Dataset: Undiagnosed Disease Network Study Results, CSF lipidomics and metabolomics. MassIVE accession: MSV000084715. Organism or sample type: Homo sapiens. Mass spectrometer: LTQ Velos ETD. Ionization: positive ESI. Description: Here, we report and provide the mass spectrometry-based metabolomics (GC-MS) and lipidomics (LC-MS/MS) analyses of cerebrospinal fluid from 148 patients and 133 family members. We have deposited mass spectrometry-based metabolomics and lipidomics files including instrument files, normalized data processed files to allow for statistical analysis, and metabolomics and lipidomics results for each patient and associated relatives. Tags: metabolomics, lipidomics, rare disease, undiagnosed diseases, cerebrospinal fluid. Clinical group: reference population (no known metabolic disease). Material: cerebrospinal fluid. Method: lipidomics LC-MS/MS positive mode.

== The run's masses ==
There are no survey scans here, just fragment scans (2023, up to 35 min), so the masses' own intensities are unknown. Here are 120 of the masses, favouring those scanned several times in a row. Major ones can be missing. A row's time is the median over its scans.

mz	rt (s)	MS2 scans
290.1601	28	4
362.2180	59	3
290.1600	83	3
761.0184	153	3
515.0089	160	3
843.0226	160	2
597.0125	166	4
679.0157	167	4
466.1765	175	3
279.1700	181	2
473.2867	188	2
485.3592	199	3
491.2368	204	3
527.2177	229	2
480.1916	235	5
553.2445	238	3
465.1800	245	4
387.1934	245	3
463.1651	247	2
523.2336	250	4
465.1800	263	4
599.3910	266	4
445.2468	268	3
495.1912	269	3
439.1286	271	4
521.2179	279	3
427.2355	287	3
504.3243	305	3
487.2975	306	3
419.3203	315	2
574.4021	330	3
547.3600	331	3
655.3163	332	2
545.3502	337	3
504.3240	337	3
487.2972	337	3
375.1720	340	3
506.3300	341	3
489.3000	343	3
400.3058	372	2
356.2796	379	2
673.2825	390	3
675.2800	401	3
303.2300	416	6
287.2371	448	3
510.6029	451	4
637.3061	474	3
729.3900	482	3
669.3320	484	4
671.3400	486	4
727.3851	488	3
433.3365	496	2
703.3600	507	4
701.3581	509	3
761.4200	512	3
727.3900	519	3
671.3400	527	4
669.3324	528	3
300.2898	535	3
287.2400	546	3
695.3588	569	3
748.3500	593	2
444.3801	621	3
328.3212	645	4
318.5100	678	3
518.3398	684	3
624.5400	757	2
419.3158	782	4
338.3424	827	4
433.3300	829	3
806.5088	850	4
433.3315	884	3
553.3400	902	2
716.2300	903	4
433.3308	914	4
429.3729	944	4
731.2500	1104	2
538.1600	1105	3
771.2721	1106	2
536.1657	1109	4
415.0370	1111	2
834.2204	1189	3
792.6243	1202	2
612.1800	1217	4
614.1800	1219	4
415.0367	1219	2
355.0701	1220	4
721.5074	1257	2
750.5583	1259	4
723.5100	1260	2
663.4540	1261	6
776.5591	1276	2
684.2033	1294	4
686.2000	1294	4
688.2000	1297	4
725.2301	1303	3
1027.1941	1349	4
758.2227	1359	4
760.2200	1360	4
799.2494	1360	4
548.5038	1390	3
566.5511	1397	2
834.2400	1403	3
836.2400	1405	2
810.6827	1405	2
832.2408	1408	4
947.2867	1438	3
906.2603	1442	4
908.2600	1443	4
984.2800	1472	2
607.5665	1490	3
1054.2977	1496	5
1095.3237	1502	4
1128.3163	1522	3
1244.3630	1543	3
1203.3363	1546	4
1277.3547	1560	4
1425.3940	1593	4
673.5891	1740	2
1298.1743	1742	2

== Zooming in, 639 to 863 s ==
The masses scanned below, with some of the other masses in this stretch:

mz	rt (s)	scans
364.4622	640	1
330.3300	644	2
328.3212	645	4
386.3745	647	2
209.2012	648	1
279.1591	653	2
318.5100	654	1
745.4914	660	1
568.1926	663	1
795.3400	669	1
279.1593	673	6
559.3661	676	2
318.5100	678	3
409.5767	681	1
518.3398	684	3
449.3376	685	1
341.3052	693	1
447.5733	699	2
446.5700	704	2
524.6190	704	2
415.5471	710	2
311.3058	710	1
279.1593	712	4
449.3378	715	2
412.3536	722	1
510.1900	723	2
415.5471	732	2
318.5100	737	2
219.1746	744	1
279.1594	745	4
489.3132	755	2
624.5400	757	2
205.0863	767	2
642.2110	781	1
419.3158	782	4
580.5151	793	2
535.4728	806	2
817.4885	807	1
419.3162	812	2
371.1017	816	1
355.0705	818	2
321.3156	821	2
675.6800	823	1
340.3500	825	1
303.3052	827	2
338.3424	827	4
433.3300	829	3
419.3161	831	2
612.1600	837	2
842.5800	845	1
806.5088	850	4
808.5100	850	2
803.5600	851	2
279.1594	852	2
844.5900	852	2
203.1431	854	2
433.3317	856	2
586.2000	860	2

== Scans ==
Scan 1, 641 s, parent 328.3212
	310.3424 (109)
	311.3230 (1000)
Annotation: The ion is C20H42NO2+. Much of the strong signal is not assigned to this ion.

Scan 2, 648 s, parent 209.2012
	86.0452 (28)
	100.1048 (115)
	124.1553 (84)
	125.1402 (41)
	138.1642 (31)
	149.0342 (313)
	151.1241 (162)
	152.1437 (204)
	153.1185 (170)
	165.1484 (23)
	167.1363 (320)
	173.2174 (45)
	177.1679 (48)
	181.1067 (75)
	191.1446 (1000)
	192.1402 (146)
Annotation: Reads as siloxane background ion. A better scan would help confirm this.

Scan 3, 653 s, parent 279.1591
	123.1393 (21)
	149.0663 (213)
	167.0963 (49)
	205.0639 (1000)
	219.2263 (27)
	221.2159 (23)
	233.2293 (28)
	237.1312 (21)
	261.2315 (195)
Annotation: The ion is C16H23O4+. A better scan would help confirm this. Much of the strong signal is not assigned to this ion.

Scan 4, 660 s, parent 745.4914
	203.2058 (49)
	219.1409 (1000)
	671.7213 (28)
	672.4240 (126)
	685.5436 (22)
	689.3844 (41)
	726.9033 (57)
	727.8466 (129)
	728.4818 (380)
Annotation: Ion formula probably C44H65N4O6+. Another ion of the same compound would help confirm this. Much of the strong signal is not assigned to this ion.

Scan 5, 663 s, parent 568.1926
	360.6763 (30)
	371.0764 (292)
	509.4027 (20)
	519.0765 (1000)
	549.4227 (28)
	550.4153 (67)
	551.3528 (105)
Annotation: Reads as siloxane background ion. A better scan would help confirm this.

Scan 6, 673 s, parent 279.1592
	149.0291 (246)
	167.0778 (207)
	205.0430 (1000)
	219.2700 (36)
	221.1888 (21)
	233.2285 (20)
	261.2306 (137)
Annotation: The ion is C16H23O4+. A better scan would help confirm this. Much of the strong signal is not assigned to this ion.

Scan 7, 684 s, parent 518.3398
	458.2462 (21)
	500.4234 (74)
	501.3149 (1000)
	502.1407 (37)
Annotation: Mass differences fit NH3 to 501.3149. Ion formula probably C30H49NO4P+. Another ion of the same compound would help confirm this.

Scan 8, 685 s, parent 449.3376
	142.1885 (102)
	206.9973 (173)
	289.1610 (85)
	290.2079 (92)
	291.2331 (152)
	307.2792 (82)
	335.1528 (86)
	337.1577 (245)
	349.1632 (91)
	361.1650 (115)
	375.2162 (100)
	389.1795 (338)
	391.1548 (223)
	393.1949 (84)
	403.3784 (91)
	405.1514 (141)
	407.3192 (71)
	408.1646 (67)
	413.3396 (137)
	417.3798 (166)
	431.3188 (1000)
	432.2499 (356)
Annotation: Ion formula probably C26H45N2O4+. A better scan would help confirm this. Much of the strong signal is not assigned to this ion.

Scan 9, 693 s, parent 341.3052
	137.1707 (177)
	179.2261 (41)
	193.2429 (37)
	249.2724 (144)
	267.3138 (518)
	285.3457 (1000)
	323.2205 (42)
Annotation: The ion is C21H41O3+. A better scan would help confirm this.

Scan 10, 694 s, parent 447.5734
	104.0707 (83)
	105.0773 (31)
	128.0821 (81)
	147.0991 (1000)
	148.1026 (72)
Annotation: By mass alone: 128.0821 C5H10N3O+, 104.0707 C4H10NO2+. No confident formula. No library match.

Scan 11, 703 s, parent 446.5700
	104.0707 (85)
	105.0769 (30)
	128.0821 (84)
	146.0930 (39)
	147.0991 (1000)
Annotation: By mass alone: 128.0821 C5H10N3O+, 104.0707 C4H10NO2+. No confident formula. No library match.

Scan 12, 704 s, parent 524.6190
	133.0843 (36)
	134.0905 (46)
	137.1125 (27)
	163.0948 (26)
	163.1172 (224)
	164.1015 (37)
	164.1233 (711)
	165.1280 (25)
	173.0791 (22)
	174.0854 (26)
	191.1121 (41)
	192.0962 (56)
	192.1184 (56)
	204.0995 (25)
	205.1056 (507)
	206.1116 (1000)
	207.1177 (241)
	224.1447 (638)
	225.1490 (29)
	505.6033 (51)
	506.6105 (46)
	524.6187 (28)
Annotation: Reads as inorganic or metal-containing ion. A better scan would help confirm this.

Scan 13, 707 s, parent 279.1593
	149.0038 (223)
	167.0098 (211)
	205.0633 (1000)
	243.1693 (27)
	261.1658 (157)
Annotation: The ion is C16H23O4+. A better scan would help confirm this. Much of the strong signal is not assigned to this ion.

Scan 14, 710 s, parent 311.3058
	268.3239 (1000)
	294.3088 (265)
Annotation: Ion formula probably C19H39N2O+. A better scan would help confirm this. Much of the strong signal is not assigned to this ion.

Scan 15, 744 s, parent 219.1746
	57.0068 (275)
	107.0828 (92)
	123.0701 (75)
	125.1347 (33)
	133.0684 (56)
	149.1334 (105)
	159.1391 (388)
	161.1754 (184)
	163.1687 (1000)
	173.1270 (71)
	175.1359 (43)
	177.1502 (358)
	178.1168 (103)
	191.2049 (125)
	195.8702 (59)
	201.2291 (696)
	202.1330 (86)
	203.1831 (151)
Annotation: The ion is C15H23O+. A better scan would help confirm this.

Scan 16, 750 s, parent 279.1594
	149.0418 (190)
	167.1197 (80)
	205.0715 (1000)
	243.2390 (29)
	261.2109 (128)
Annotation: The ion is C16H23O4+. A better scan would help confirm this. Much of the strong signal is not assigned to this ion.

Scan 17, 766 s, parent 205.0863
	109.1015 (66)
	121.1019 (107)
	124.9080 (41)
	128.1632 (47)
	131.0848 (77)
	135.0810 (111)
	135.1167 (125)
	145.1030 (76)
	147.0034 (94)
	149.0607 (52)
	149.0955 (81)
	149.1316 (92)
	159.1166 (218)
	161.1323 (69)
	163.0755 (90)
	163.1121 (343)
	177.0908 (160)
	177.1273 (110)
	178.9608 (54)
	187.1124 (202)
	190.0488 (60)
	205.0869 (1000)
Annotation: Mass differences fit CO to 177.0908, C2H2O to 163.0755. Ion formula probably C12H13O3+. A better scan would help confirm this.

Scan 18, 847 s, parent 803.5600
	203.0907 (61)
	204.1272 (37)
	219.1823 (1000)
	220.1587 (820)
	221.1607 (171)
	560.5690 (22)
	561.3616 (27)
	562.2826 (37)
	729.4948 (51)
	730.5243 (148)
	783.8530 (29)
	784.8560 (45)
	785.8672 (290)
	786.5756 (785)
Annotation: Ion formula probably C48H73N4O6+. The selected precursor is its M+2 isotope peak.

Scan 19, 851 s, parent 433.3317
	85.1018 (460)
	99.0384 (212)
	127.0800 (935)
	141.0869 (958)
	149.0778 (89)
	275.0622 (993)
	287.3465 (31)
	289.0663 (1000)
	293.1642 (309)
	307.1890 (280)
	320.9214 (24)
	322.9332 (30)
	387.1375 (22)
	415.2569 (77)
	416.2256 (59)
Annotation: Ion formula probably C27H45O4+. A better scan would help confirm this. Much of the strong signal is not assigned to this ion.

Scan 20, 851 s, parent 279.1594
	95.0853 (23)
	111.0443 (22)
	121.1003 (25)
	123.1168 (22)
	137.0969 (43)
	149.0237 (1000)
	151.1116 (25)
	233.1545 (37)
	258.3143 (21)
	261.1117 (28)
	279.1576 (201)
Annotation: Peaks explained: 149.0237 C8H5O3+, 137.0969 C9H13O+. Tentatively Dibutyl phthalate, CCCCOC(=O)c1ccccc1C(=O)OCCCC or a related isomer (C16H22O4, [M+H]+).

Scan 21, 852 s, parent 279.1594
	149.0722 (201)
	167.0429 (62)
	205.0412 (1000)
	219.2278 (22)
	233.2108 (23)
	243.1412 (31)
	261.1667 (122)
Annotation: The ion is C16H23O4+. A better scan would help confirm this. Much of the strong signal is not assigned to this ion.

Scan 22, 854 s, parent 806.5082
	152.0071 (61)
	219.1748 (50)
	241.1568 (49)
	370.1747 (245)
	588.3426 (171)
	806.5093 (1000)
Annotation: Peaks explained: 370.1747 C18H25N3NaO4+, 241.1568 C15H22NaO+, 219.1748 C15H23O+, 152.0071 C3H3N3NaO3+. Tentatively CC(C)Cc1cc(Cn2c(=O)n(Cc3cc(CC(C)C)c(O)c(C(C)(C)C)c3)c(=O)n(Cc3cc(CC(C)C)c(O)c(C(C)(C)C)c3)c2=O)cc(C(C)(C)C)c1O or a related isomer (C48H69N3O6, [M+Na]+). Class: Benzene and substituted derivatives.

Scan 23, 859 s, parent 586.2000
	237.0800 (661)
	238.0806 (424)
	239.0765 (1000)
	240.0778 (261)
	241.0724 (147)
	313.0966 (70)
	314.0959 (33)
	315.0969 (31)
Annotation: Formula candidates: C32H32N3O6S+, score 0.08. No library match.

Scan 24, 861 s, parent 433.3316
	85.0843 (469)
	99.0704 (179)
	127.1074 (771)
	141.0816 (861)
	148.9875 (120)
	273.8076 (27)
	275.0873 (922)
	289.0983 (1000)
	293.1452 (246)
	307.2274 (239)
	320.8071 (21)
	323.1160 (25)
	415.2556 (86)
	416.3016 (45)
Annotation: Ion formula probably C27H45O4+. A better scan would help confirm this. Much of the strong signal is not assigned to this ion.

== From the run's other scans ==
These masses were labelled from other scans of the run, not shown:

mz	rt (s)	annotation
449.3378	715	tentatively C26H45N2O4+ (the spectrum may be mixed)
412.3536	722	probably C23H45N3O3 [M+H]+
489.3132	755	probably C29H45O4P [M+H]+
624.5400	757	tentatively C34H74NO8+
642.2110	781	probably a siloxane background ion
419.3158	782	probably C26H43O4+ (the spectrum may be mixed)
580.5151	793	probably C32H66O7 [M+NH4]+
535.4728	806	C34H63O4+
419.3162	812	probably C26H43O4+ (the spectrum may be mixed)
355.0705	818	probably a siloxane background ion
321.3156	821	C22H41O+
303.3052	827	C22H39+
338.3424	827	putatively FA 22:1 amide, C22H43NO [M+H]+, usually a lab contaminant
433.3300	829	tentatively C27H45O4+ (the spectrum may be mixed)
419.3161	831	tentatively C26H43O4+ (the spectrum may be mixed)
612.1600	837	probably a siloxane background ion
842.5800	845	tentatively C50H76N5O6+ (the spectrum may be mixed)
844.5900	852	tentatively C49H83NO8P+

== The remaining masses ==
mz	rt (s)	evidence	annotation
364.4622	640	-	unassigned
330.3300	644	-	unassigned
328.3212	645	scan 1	probably C20H42NO2+ (the spectrum may be mixed)
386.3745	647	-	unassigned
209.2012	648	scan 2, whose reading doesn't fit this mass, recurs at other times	unassigned (perhaps background, or a peak's tail)
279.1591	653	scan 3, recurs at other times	probably C16H23O4+ (the spectrum may be mixed) (perhaps background, or a peak's tail)
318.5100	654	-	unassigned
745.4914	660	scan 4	tentatively C44H65N4O6+ (the spectrum may be mixed)
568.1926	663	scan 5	probably a siloxane background ion
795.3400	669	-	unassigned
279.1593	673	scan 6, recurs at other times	probably C16H23O4+ (the spectrum may be mixed) (perhaps background, or a peak's tail)
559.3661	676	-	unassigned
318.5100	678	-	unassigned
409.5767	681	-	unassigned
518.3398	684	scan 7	tentatively C30H49NO4P+
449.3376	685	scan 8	tentatively C26H45N2O4+ (the spectrum may be mixed)
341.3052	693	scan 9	probably C21H41O3+
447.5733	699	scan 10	unassigned
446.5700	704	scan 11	unassigned
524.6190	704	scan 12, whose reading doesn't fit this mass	unassigned
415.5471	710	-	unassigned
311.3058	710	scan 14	tentatively C19H39N2O+ (the spectrum may be mixed)
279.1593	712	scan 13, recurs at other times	probably C16H23O4+ (the spectrum may be mixed) (perhaps background, or a peak's tail)
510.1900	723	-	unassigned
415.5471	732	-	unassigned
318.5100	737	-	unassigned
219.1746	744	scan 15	probably C15H23O+
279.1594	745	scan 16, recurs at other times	probably C16H23O4+ (the spectrum may be mixed) (perhaps background, or a peak's tail)
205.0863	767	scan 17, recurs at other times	tentatively C12H13O3+ (perhaps background, or a peak's tail)
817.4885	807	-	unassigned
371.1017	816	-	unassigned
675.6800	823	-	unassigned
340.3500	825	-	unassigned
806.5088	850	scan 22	tentatively CC(C)Cc1cc(Cn2c(=O)n(Cc3cc(CC(C)C)c(O)c(C(C)(C)C)c3)c(=O)n(Cc3cc(CC(C)C)c(O)c(C(C)(C)C)c3)c2=O)cc(C(C)(C)C)c1O or an isomer, C48H69N3O6 [M+Na]+, usually a lab contaminant
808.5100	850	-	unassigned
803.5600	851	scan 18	perhaps an isotope peak of C48H73N4O6+
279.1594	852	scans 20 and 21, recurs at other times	tentatively Dibutyl phthalate or an isomer, C16H22O4 [M+H]+, usually a lab contaminant (perhaps background, or a peak's tail)
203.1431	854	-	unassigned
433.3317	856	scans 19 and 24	tentatively C27H45O4+ (the spectrum may be mixed)
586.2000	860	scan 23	unassigned